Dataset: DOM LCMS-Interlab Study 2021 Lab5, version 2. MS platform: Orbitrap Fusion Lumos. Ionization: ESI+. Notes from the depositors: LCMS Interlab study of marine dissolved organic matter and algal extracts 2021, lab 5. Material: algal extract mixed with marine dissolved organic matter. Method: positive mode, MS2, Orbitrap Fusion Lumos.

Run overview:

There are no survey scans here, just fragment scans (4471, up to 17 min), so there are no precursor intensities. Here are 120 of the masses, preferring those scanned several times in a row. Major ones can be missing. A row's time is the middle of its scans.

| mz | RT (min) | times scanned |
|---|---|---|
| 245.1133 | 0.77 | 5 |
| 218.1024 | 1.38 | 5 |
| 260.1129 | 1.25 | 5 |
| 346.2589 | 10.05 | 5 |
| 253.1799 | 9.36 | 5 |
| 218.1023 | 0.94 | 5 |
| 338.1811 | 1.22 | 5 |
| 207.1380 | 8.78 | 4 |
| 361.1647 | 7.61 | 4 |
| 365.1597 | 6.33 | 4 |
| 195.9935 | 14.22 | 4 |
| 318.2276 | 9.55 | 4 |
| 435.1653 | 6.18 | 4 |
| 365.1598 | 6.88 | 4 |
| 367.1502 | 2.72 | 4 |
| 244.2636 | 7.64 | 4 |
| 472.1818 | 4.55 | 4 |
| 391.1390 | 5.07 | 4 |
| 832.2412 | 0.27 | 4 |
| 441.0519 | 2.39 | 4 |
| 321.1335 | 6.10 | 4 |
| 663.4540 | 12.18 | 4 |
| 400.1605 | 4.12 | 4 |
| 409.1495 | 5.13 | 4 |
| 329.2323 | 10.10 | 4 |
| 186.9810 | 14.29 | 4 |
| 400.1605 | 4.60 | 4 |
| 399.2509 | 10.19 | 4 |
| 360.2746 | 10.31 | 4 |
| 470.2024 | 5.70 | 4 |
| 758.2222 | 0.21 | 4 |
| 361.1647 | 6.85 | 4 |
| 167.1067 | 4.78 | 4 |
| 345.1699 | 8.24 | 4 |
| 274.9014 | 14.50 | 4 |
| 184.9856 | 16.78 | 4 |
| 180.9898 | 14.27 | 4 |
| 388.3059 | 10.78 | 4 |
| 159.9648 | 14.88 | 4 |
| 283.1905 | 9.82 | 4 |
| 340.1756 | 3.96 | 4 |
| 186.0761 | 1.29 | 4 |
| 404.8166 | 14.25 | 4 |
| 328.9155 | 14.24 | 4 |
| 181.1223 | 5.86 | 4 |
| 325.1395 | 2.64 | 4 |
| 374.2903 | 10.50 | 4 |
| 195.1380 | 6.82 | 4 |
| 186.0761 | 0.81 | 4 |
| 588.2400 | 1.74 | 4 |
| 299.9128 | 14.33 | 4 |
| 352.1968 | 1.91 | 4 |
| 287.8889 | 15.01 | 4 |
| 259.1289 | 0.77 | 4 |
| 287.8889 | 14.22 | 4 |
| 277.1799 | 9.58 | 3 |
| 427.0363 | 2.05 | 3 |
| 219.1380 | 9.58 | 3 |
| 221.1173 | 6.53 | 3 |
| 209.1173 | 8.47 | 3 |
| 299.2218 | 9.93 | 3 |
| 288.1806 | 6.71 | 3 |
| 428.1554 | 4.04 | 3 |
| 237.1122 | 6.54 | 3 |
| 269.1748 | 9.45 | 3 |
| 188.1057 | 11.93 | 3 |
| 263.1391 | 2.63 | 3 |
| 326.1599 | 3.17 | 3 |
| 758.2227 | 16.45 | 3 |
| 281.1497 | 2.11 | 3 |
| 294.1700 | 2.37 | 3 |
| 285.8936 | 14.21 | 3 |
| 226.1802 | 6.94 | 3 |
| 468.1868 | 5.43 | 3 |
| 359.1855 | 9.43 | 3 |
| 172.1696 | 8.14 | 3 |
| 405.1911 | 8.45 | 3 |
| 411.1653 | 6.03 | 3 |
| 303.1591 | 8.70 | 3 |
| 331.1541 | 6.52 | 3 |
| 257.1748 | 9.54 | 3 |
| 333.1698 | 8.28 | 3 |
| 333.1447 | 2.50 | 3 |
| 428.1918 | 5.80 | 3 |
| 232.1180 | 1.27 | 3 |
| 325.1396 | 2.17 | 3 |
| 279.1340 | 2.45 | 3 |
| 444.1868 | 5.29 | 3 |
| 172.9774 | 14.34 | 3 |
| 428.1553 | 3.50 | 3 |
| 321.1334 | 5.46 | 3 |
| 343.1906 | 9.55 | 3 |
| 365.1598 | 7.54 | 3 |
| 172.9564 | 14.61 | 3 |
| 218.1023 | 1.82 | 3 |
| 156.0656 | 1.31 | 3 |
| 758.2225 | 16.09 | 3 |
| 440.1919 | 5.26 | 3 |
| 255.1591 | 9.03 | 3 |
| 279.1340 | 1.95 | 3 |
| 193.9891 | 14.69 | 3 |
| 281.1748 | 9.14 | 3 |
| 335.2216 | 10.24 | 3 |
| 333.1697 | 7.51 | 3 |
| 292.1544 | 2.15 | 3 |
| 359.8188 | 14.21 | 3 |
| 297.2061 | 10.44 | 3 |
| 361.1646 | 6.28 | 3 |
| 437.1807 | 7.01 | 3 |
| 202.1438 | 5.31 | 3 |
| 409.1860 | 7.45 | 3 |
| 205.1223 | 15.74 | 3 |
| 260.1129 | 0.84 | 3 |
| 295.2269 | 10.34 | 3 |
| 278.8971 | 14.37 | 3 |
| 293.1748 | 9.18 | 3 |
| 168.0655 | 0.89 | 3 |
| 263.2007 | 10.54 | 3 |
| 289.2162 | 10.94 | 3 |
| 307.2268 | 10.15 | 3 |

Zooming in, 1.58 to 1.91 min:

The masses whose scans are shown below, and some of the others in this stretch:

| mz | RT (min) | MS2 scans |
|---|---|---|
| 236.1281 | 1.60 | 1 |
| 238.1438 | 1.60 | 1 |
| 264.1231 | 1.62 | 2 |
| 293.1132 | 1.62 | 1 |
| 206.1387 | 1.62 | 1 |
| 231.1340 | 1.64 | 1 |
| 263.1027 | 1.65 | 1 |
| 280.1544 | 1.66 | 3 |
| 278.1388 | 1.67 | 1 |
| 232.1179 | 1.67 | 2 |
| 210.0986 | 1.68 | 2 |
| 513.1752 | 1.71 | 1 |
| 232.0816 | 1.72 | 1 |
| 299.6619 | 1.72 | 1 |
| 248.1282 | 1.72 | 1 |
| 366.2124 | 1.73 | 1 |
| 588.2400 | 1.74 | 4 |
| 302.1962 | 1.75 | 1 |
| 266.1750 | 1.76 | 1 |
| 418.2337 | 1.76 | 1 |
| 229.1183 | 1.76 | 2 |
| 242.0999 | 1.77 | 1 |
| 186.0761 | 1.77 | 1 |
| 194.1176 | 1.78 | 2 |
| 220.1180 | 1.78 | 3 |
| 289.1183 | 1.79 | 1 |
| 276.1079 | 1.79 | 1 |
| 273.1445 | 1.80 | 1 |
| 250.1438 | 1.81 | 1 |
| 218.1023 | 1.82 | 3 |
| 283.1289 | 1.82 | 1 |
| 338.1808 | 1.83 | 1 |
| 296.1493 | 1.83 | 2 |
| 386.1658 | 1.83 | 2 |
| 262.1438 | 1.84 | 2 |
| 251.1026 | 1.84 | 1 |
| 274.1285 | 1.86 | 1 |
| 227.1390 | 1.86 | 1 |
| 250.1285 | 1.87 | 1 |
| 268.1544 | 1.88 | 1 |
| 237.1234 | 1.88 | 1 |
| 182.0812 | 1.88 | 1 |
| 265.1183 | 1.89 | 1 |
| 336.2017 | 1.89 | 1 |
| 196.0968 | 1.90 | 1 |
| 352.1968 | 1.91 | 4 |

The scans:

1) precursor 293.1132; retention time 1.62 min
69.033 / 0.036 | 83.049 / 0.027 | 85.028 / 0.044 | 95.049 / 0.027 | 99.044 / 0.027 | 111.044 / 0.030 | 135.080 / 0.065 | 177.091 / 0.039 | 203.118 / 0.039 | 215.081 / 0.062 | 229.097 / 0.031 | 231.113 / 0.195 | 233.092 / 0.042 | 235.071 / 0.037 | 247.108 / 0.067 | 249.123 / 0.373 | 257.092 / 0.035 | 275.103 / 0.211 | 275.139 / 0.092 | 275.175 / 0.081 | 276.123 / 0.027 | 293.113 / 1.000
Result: The ion is C14H17N2O5+.
Peak assignments: 69.033: C4H5O+; 83.049: C5H7O+; 85.028: C4H5O2+; 95.049: C6H7O+; 99.044: C5H7O2+; 111.044: C6H7O2+; 135.080: C9H11O+; 177.091: C11H13O2+; 203.118: C12H15N2O+ (loss of C2H2O4); 215.081: C12H11N2O2+ (loss of C2H6O3); 229.097: C13H13N2O2+ (loss of CH2O2 + H2O); 231.113: C13H15N2O2+ (loss of CH2O3); 233.092: C12H13N2O3+ (loss of C2H4O2); 235.071: C11H11N2O4+ (loss of C3H6O); 247.108: C13H15N2O3+ (loss of CH2O2); 249.123: C13H17N2O3+ (loss of CO2); 257.092: C14H13N2O3+ (loss of 2 H2O); 275.103: C14H15N2O4+ (loss of H2O); 293.113: precursor

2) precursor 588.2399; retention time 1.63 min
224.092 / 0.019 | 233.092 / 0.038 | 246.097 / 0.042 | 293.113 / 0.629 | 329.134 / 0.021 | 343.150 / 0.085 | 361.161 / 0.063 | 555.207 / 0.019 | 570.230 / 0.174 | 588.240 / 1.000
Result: Tentative formulas, best first: C25H38N3O13+, score 0.36.

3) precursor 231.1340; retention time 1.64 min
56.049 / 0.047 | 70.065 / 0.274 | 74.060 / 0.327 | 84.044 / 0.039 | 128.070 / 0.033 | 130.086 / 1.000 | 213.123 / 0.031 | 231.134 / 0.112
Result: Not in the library, but it fragments like H-thr-pro-oh (CC(O)C(N)C(=O)N1CCCC1C(=O)O) offset by +14.0157 = +CH2. Likely C10H18N2O4, observed as [M+H]+. Most simply one more CH2 (methylated form or homolog), position undetermined. The scaffold is a hypothesis.
Peak assignments: 56.049: C3H6N+; 70.065: C4H8N+; 74.060: C3H8NO+; 84.044: C4H6NO+; 128.070: C6H10NO2+; 130.086: C6H12NO2+; 213.123: C10H17N2O3+ (loss of H2O); 231.134: precursor

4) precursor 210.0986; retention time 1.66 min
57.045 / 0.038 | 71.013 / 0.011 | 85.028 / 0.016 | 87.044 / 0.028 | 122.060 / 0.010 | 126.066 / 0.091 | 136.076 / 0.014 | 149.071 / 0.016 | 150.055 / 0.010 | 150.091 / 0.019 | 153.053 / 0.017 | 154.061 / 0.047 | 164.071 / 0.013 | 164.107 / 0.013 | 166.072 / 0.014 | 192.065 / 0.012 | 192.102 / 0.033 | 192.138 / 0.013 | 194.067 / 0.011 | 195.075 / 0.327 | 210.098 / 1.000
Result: C8H12N5O2+; most likely C8H11N5O2 as [M+H]+. No structure assigned.
Chance of each structure for C8H11N5O2 [M+H]+: 8-hydroxy-6-imino-1,3,9-trimethylpurin-2-one, Cn1c(=N)c2nc(O)n(C)c2n(C)c1=O: 0.08; 2-amino-6-methoxy-7,9-dimethylpurin-8-one, COc1nc(N)nc2c1n(C)c(=O)n2C: 0.06; 8-Aminocaffeine, Cn1c(=O)c2c(nc(N)n2C)n(C)c1=O: 0.04; Cn1c(=O)c2c(nc(O)n2C)n(C)c1=N (in silico): 0.03; something else: 0.79
Peak assignments: 57.045: C2H5N2+; 85.028: C4H5O2+; 87.044: C4H7O2+; 126.066: C5H8N3O+ (loss of C3H4N2O); 154.061: C6H8N3O2+ (loss of C2H4N2); 166.072: C6H8N5O+ (loss of C2H4O); 195.075: C7H9N5O2+•; 210.098: precursor

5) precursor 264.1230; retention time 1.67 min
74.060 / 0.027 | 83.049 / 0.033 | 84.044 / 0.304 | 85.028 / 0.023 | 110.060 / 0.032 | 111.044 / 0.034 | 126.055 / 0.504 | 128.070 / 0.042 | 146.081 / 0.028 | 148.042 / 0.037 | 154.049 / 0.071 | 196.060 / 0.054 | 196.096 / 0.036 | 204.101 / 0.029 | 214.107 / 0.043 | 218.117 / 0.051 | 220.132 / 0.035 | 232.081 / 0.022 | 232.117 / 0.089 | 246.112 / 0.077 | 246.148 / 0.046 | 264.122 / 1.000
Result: The ion is C14H18NO4+. A better scan would help confirm this.
Peak assignments: 74.060: C3H8NO+; 83.049: C5H7O+; 84.044: C4H6NO+; 85.028: C4H5O2+; 110.060: C6H8NO+; 111.044: C6H7O2+; 126.055: C6H8NO2+; 128.070: C6H10NO2+; 146.081: C6H12NO3+; 154.049: C7H8NO3+; 196.060: C9H10NO4+ (loss of C5H8); 196.096: C10H14NO3+ (loss of C4H4O); 204.101: C12H14NO2+ (loss of C2H4O2); 214.107: C10H16NO4+ (loss of C4H2); 218.117: C13H16NO2+ (loss of CH2O2); 220.132: C13H18NO2+ (loss of CO2); 246.112: C14H16NO3+ (loss of H2O); 264.122: precursor

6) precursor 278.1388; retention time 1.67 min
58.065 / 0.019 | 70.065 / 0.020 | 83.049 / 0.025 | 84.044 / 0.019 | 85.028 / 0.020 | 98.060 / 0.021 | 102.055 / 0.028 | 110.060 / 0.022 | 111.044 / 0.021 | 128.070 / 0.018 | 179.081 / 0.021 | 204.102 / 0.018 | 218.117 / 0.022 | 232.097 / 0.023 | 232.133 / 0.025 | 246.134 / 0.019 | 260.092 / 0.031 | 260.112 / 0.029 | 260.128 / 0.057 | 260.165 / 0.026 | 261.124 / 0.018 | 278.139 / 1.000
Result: The ion is C15H20NO4+.
Peak assignments: 58.065: C3H8N+; 70.065: C4H8N+; 83.049: C5H7O+; 84.044: C4H6NO+; 85.028: C4H5O2+; 98.060: C5H8NO+; 102.055: C4H8NO2+; 110.060: C6H8NO+; 111.044: C6H7O2+; 128.070: C6H10NO2+; 204.102: C12H14NO2+ (loss of C3H6O2); 218.117: C13H16NO2+ (loss of C2H4O2); 232.097: C13H14NO3+ (loss of C2H6O); 232.133: C14H18NO2+ (loss of CH2O2); 260.128: C15H18NO3+ (loss of H2O); 278.139: precursor

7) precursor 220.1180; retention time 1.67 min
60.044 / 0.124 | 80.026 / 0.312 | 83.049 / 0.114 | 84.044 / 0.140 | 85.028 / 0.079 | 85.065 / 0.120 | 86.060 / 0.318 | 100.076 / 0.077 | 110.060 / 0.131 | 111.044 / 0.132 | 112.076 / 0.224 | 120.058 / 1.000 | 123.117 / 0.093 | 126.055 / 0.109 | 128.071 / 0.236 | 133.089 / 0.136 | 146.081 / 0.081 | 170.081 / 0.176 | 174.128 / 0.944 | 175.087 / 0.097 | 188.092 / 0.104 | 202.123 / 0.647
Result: Tentative composition C9H18NO5+.
Peak assignments: 60.044: C2H6NO+; 80.026: C5H4O+•; 83.049: C5H7O+; 84.044: C4H6NO+; 85.028: C4H5O2+; 85.065: C5H9O+; 86.060: C4H8NO+; 100.076: C5H10NO+; 110.060: C6H8NO+; 111.044: C6H7O2+; 112.076: C6H10NO+; 120.058: C8H8O+•; 126.055: C6H8NO2+; 128.071: C6H10NO2+ (loss of C3H8O3); 146.081: C6H12NO3+ (loss of C3H6O2); 170.081: C8H12NO3+; 188.092: C8H14NO4+ (loss of CH4O)

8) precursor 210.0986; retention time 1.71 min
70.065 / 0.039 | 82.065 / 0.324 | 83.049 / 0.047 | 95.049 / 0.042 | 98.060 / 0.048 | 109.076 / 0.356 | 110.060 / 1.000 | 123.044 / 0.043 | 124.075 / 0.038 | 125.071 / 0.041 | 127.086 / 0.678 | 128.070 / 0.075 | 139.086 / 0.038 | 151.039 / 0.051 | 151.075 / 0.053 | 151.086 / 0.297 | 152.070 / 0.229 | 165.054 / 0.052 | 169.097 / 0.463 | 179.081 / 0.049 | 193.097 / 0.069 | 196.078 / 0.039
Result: C8H12N5O2+; most likely C8H11N5O2 as [M+H]+. No structure assigned. A better scan would help confirm this.
Chance of each structure for C8H11N5O2 [M+H]+: 8-hydroxy-6-imino-1,3,9-trimethylpurin-2-one, Cn1c(=N)c2nc(O)n(C)c2n(C)c1=O: 0.07; 2-amino-6-methoxy-7,9-dimethylpurin-8-one, COc1nc(N)nc2c1n(C)c(=O)n2C: 0.06; 8-Aminocaffeine, Cn1c(=O)c2c(nc(N)n2C)n(C)c1=O: 0.03; something else: 0.84
Peak assignments: 82.065: C5H8N+; 83.049: C5H7O+; 98.060: C5H8NO+; 109.076: C6H9N2+; 110.060: C6H8NO+; 125.071: C6H9N2O+ (loss of C2H3N3O); 127.086: C6H11N2O+ (loss of C2HN3O); 128.070: C6H10NO2+ (loss of C2H2N4)

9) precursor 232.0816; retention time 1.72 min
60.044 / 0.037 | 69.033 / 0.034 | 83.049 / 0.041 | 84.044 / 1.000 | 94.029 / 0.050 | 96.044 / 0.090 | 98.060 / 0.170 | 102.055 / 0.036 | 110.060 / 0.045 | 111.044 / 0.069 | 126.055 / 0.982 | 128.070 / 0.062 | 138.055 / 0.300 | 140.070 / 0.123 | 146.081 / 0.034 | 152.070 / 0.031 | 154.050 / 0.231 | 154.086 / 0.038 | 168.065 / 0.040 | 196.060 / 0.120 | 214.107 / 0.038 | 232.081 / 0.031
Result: The ion is C9H14NO6+.
Peak assignments: 83.049: C5H7O+; 84.044: C4H6NO+; 94.029: C5H4NO+; 96.044: C5H6NO+; 98.060: C5H8NO+; 110.060: C6H8NO+; 111.044: C6H7O2+; 126.055: C6H8NO2+; 128.070: C6H10NO2+; 138.055: C7H8NO2+ (loss of C2H6O4); 140.070: C7H10NO2+ (loss of C2H4O4); 154.050: C7H8NO3+ (loss of C2H6O3); 196.060: C9H10NO4+ (loss of 2 H2O); 232.081: precursor

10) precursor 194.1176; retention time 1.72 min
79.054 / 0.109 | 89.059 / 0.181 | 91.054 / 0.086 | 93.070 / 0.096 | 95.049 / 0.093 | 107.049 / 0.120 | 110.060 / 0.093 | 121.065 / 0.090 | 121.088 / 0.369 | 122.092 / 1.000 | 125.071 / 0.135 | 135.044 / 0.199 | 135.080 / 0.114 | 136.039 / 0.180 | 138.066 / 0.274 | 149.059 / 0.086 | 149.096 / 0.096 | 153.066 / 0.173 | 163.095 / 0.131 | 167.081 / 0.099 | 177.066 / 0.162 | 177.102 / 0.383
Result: The ion is C11H16NO2+. Some main peaks are unassigned, so the spectrum may be mixed.

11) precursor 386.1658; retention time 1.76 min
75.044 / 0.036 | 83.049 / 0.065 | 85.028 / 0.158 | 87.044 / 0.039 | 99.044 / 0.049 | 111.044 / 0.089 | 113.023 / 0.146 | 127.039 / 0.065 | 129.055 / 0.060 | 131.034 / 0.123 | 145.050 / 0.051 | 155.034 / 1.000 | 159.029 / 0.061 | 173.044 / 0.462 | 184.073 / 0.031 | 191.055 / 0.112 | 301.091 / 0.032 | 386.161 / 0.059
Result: C14H28NO11+; most likely C14H24O11 as [M+NH4]+. No structure assigned.
Peak assignments: 83.049: C5H7O+; 85.028: C4H5O2+; 99.044: C5H7O2+; 111.044: C6H7O2+; 113.023: C5H5O3+; 127.039: C6H7O3+; 129.055: C6H9O3+; 131.034: C5H7O4+; 145.050: C6H9O4+; 155.034: C7H7O4+; 159.029: C6H7O5+; 173.044: C7H9O5+; 191.055: C7H11O6+; 386.161: precursor

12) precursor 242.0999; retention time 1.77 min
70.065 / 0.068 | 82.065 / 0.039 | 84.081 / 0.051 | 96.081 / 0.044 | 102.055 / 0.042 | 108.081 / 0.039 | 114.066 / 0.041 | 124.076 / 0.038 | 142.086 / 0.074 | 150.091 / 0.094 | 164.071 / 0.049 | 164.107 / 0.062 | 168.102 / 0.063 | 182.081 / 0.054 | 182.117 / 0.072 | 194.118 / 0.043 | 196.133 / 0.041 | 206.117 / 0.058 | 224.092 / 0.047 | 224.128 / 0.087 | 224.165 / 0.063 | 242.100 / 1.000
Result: C9H17NNaO5+; most likely C9H17NO5 as [M+Na]+. No structure assigned. Class: Organooxygen compounds. Another ion of the same compound would help confirm this.
Peak assignments: 70.065: C4H8N+; 82.065: C5H8N+; 84.081: C5H10N+; 96.081: C6H10N+; 102.055: C4H8NO2+; 108.081: C7H10N+; 124.076: C7H10NO+; 142.086: C7H12NO2+; 150.091: C9H12NO+; 164.071: C9H10NO2+; 168.102: C9H14NO2+; 182.081: C9H12NO3+; 242.100: precursor

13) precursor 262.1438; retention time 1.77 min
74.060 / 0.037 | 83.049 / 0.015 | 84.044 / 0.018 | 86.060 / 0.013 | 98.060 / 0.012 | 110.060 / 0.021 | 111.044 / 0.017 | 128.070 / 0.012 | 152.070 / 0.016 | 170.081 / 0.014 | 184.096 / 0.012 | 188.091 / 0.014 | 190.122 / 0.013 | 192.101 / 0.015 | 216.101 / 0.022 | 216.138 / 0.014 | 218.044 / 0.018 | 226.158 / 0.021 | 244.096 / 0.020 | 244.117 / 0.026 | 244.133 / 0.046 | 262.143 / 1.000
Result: The ion is C15H20NO3+.
Chance of each structure for C15H19NO3 [M+H]+: CC1=C2C3OC(=O)C(C)C3CCC2(C)C=CC1=NO: 0.19; O=C1CC2C(=CO1)CCN1C(=O)CC3CCCCC321: 0.05; CC1=C2CC34OC3(C)CC3NC34C(C)CC2OC1=O: 0.04; something else: 0.72
Peak assignments: 74.060: C3H8NO+; 83.049: C5H7O+; 84.044: C4H6NO+; 86.060: C4H8NO+; 98.060: C5H8NO+; 110.060: C6H8NO+; 111.044: C6H7O2+; 128.070: C6H10NO2+; 152.070: C8H10NO2+; 170.081: C8H12NO3+ (loss of C7H8); 184.096: C9H14NO3+ (loss of C6H6); 190.122: C12H16NO+ (loss of C3H4O2); 192.101: C11H14NO2+ (loss of C4H6O); 216.101: C13H14NO2+ (loss of C2H6O); 216.138: C14H18NO+ (loss of CH2O2); 244.133: C15H18NO2+ (loss of H2O); 262.143: precursor

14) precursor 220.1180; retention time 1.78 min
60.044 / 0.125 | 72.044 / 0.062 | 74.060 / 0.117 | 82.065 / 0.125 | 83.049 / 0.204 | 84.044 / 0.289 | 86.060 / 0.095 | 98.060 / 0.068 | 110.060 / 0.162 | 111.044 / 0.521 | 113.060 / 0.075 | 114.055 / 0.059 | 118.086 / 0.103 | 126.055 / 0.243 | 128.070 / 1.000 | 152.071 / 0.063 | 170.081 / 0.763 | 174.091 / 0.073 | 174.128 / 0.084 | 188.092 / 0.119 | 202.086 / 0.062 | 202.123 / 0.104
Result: C9H18NO5+; most likely C9H17NO5 as [M+H]+. No structure assigned. Class: Organooxygen compounds.
Peak assignments: 60.044: C2H6NO+; 72.044: C3H6NO+; 74.060: C3H8NO+; 82.065: C5H8N+; 83.049: C5H7O+; 84.044: C4H6NO+; 86.060: C4H8NO+; 98.060: C5H8NO+; 110.060: C6H8NO+; 111.044: C6H7O2+; 113.060: C6H9O2+; 114.055: C5H8NO2+; 118.086: C5H12NO2+; 126.055: C6H8NO2+; 128.070: C6H10NO2+ (loss of C3H8O3); 152.071: C8H10NO2+; 170.081: C8H12NO3+; 188.092: C8H14NO4+ (loss of CH4O)

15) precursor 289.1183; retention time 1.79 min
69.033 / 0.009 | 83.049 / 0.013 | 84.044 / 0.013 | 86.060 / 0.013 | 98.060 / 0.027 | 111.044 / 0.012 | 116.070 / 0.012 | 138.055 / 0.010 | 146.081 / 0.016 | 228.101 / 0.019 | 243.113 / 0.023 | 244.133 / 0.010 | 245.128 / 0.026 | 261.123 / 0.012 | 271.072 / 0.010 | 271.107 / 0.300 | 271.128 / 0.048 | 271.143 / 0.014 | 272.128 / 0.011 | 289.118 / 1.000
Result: The ion is C15H17N2O4+.
Peak assignments: 83.049: C5H7O+; 84.044: C4H6NO+; 86.060: C4H8NO+; 98.060: C5H8NO+; 111.044: C6H7O2+; 116.070: C5H10NO2+; 146.081: C6H12NO3+; 228.101: C14H14NO2+ (loss of CH3NO2); 243.113: C14H15N2O2+ (loss of CH2O2); 245.128: C14H17N2O2+ (loss of CO2); 261.123: C14H17N2O3+ (loss of CO); 271.107: C15H15N2O3+ (loss of H2O); 289.118: precursor

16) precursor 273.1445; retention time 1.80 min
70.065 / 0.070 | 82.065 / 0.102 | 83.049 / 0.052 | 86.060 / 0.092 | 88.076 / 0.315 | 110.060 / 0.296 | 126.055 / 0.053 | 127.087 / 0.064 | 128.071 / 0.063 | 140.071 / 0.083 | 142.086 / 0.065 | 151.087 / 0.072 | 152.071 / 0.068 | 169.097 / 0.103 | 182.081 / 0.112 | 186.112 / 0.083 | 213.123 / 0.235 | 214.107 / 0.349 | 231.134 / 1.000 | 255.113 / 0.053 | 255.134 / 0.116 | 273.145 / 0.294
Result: The ion is C12H21N2O5+.
Peak assignments: 70.065: C4H8N+; 82.065: C5H8N+; 83.049: C5H7O+; 86.060: C4H8NO+; 88.076: C4H10NO+; 110.060: C6H8NO+; 126.055: C6H8NO2+; 127.087: C6H11N2O+; 128.071: C6H10NO2+; 140.071: C7H10NO2+; 142.086: C7H12NO2+; 151.087: C8H11N2O+; 152.071: C8H10NO2+; 169.097: C8H13N2O2+; 182.081: C9H12NO3+ (loss of C3H9NO2); 186.112: C9H16NO3+ (loss of C3H5NO2); 213.123: C10H17N2O3+ (loss of C2H4O2); 214.107: C10H16NO4+ (loss of C2H5NO); 231.134: C10H19N2O4+ (loss of C2H2O); 255.134: C12H19N2O4+ (loss of H2O); 273.145: precursor

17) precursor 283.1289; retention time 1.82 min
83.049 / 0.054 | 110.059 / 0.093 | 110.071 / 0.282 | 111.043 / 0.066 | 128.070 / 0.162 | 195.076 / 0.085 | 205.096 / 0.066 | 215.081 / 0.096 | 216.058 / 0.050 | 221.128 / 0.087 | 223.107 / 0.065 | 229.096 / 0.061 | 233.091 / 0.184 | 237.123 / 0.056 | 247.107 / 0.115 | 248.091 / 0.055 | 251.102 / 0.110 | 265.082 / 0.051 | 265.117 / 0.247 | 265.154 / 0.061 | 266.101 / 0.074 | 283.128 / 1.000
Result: C13H19N2O5+; most likely C13H18N2O5 as [M+H]+. No structure assigned.
Peak assignments: 83.049: C5H7O+; 110.059: C6H8NO+; 111.043: C6H7O2+; 128.070: C6H10NO2+; 195.076: C9H11N2O3+ (loss of C4H8O2); 205.096: C11H13N2O2+ (loss of C2H6O3); 215.081: C12H11N2O2+; 221.128: C12H17N2O2+ (loss of CH2O3); 223.107: C11H15N2O3+ (loss of C2H4O2); 229.096: C13H13N2O2+ (loss of 3 H2O); 233.091: C12H13N2O3+; 237.123: C12H17N2O3+ (loss of CH2O2); 247.107: C13H15N2O3+ (loss of 2 H2O); 248.091: C13H14NO4+ (loss of H2O + NH3); 251.102: C12H15N2O4+ (loss of CH4O); 265.117: C13H17N2O4+ (loss of H2O); 266.101: C13H16NO5+ (loss of NH3); 283.128: precursor

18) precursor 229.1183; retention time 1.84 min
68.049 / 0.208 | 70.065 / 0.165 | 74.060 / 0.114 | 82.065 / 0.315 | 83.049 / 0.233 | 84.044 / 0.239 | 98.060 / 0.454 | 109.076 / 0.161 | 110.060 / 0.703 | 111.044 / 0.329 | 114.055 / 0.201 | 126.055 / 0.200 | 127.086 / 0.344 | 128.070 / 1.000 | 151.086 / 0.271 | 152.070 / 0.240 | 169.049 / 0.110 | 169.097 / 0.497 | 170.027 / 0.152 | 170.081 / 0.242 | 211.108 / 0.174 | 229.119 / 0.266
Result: The ion is C10H17N2O4+.
Chance of each structure for C10H18N2O5 [M+H-H2O]+: CC(=O)NC1C(O)OC(C)C(O)C1NC(C)=O: 0.07; 2,4-diacetamido-2,4,6-trideoxy-altrose, CC(=O)NC1C(C)OC(O)C(NC(C)=O)C1O: 0.05; something else: 0.88
Peak assignments: 68.049: C4H6N+; 70.065: C4H8N+; 74.060: C3H8NO+; 82.065: C5H8N+; 83.049: C5H7O+; 84.044: C4H6NO+; 98.060: C5H8NO+; 109.076: C6H9N2+; 110.060: C6H8NO+; 111.044: C6H7O2+; 114.055: C5H8NO2+; 126.055: C6H8NO2+; 127.086: C6H11N2O+; 128.070: C6H10NO2+; 151.086: C8H11N2O+ (loss of C2H6O3); 152.070: C8H10NO2+ (loss of C2H7NO2); 169.049: C8H9O4+ (loss of C2H8N2); 169.097: C8H13N2O2+ (loss of C2H4O2); 170.081: C8H12NO3+ (loss of C2H5NO); 211.108: C10H15N2O3+ (loss of H2O); 229.119: precursor

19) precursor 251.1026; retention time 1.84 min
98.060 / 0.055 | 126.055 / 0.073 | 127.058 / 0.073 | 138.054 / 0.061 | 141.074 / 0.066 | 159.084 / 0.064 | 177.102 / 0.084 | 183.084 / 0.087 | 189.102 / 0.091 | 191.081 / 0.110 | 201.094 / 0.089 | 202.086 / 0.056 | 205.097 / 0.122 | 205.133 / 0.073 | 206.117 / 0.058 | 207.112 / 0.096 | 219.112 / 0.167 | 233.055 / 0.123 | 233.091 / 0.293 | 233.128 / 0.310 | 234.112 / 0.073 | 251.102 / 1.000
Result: Tentative composition C12H15N2O4+.
Peak assignments: 98.060: C5H8NO+; 126.055: C6H8NO2+; 138.054: C7H8NO2+; 177.102: C10H13N2O+ (loss of C2H2O3); 189.102: C11H13N2O+ (loss of CH2O3); 191.081: C10H11N2O2+ (loss of C2H4O2); 205.097: C11H13N2O2+ (loss of CH2O2); 207.112: C11H15N2O2+ (loss of CO2); 233.091: C12H13N2O3+ (loss of H2O); 251.102: precursor

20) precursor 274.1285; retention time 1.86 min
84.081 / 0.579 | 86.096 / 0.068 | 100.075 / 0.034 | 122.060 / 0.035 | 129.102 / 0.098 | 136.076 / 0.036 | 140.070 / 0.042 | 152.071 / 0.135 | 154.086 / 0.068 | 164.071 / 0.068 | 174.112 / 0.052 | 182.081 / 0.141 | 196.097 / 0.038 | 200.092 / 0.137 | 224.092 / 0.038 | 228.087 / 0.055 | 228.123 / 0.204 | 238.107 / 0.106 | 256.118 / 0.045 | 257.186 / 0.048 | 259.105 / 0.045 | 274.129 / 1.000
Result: C12H20NO6+; most likely C12H19NO6 as [M+H]+. No structure assigned.
Chance of each structure for C12H19NO6 [M+H]+: Mycosporine-GABA, COC1=C(NCCCC(=O)O)CC(O)(CO)CC1=O: 0.37; something else: 0.63
Peak assignments: 84.081: C5H10N+; 86.096: C5H12N+; 100.075: C5H10NO+; 122.060: C7H8NO+; 136.076: C8H10NO+; 140.070: C7H10NO2+; 152.071: C8H10NO2+; 154.086: C8H12NO2+; 164.071: C9H10NO2+; 174.112: C8H16NO3+; 182.081: C9H12NO3+ (loss of C3H8O3); 196.097: C10H14NO3+ (loss of C2H6O3); 200.092: C9H14NO4+ (loss of C3H6O2); 224.092: C11H14NO4+; 228.087: C10H14NO5+ (loss of C2H6O); 228.123: C11H18NO4+ (loss of CH2O2); 238.107: C12H16NO4+ (loss of 2 H2O); 256.118: C12H18NO5+ (loss of H2O); 274.129: precursor

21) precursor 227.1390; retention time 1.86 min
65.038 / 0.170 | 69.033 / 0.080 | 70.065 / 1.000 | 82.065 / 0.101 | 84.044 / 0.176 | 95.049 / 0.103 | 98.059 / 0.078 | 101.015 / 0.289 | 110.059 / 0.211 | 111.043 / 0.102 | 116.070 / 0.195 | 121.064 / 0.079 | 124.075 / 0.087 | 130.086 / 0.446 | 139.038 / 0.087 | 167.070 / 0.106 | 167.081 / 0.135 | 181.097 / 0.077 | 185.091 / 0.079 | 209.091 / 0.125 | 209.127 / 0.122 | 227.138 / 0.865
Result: C11H19N2O3+; most likely C11H18N2O3 as [M+H]+. No structure assigned.
Peak assignments: 65.038: C5H5+; 69.033: C4H5O+; 70.065: C4H8N+; 82.065: C5H8N+; 84.044: C4H6NO+; 95.049: C6H7O+; 98.059: C5H8NO+; 110.059: C6H8NO+; 111.043: C6H7O2+; 116.070: C5H10NO2+; 121.064: C8H9O+; 124.075: C7H10NO+; 130.086: C6H12NO2+ (loss of C5H7NO); 139.038: C7H7O3+ (loss of C4H12N2); 167.070: C9H11O3+ (loss of C2H8N2); 167.081: C8H11N2O2+ (loss of C3H8O); 181.097: C9H13N2O2+ (loss of C2H6O); 185.091: C8H13N2O3+ (loss of C3H6); 209.127: C11H17N2O2+ (loss of H2O); 227.138: precursor

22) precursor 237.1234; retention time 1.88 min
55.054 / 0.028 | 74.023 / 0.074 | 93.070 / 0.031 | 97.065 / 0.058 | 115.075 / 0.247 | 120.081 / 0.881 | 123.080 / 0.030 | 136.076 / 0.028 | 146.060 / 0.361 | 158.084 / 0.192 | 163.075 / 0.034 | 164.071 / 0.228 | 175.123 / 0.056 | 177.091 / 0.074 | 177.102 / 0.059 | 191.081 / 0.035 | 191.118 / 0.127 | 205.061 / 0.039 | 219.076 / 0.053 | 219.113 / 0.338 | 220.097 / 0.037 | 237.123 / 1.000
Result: The ion is C12H17N2O3+.
Peak assignments: 74.023: C2H4NO2+; 97.065: C6H9O+; 115.075: C6H11O2+; 120.081: C8H10N+; 146.060: C9H8NO+ (loss of C3H9NO2); 158.084: C10H10N2+•; 164.071: C9H10NO2+ (loss of C3H7NO); 175.123: C11H15N2+ (loss of CH2O3); 177.091: C11H13O2+ (loss of CH4N2O); 177.102: C10H13N2O+ (loss of C2H4O2); 191.118: C11H15N2O+ (loss of CH2O2); 219.113: C12H15N2O2+ (loss of H2O); 220.097: C12H14NO3+ (loss of NH3); 237.123: precursor

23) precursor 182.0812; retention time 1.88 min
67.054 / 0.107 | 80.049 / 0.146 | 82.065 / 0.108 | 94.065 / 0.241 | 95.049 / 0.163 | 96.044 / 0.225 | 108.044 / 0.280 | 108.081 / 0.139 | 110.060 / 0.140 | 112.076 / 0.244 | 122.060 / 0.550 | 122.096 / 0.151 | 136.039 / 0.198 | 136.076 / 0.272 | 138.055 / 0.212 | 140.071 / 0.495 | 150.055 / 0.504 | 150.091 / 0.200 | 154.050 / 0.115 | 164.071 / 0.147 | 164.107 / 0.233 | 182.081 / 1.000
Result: The ion is C9H12NO3+.
Peak assignments: 67.054: C5H7+; 80.049: C5H6N+; 82.065: C5H8N+; 94.065: C6H8N+ (loss of C3H4O3); 95.049: C6H7O+ (loss of C3H5NO2); 96.044: C5H6NO+ (loss of C4H6O2); 108.044: C6H6NO+ (loss of C3H6O2); 108.081: C7H10N+ (loss of C2H2O3); 110.060: C6H8NO+ (loss of C3H4O2); 112.076: C6H10NO+ (loss of C3H2O2); 122.060: C7H8NO+ (loss of C2H4O2); 136.039: C7H6NO2+ (loss of C2H6O); 136.076: C8H10NO+ (loss of CH2O2); 138.055: C7H8NO2+ (loss of C2H4O); 140.071: C7H10NO2+ (loss of C2H2O); 150.055: C8H8NO2+ (loss of CH4O); 154.050: C7H8NO3+ (loss of C2H4); 164.071: C9H10NO2+ (loss of H2O); 182.081: precursor

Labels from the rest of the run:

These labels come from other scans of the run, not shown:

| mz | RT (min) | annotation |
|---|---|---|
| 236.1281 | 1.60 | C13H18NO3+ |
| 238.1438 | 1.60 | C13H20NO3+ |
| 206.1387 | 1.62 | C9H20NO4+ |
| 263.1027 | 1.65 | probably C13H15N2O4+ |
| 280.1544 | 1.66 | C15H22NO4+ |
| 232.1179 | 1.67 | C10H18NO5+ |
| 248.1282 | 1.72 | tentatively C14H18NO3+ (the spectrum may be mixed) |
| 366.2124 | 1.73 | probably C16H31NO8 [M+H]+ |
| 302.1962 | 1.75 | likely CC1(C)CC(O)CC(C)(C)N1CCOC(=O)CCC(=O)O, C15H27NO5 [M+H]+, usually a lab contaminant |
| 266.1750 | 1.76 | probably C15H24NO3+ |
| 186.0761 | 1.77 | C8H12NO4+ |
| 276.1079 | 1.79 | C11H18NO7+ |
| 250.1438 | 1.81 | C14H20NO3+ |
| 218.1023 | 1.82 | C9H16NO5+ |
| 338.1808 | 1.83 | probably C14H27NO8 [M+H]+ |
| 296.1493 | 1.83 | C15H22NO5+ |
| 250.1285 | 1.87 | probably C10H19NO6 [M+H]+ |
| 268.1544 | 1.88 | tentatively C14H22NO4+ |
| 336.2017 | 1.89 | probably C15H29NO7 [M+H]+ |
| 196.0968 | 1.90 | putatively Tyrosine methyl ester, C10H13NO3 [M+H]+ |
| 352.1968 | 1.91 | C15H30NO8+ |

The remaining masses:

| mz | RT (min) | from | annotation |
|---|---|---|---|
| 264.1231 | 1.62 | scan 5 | probably C14H18NO4+ |
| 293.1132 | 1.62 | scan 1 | C14H17N2O5+ |
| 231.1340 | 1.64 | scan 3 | probably C10H18N2O4 [M+H]+ |
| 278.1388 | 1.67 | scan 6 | C15H20NO4+ |
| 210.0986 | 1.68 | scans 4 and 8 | probably C8H11N5O2 [M+H]+ |
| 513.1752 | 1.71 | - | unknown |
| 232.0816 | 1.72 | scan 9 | C9H14NO6+ |
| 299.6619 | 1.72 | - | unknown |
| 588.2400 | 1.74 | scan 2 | unknown |
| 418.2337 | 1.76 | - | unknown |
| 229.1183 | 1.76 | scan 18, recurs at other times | C10H17N2O4+ (perhaps background, or a peak's tail) |
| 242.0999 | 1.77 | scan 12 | probably C9H17NO5 [M+Na]+ |
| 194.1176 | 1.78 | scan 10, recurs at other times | probably C11H16NO2+ (the spectrum may be mixed) (perhaps background, or a peak's tail) |
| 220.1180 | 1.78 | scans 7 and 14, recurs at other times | probably C9H17NO5 [M+H]+ (perhaps background, or a peak's tail) |
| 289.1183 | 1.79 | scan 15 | C15H17N2O4+ |
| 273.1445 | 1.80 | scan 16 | C12H21N2O5+ |
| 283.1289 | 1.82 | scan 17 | probably C13H18N2O5 [M+H]+ |
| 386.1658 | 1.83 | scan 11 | probably C14H24O11 [M+NH4]+ |
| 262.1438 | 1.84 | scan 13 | C15H20NO3+ |
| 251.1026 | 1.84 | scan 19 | tentatively C12H15N2O4+ |
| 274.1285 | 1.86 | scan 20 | probably C12H19NO6 [M+H]+ |
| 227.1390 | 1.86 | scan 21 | probably C11H18N2O3 [M+H]+ |
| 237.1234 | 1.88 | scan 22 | C12H17N2O3+ |
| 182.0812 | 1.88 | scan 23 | C9H12NO3+ |
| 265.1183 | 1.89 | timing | probably [M+H-H2O]+ of the molecule that gives 283.1289 (C13H18N2O5) |

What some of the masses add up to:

- At 1.82 min, 2 masses probably come from one molecule, C13H18N2O5: 283.1289 [M+H]+ and 265.1183 [M+H-H2O]+.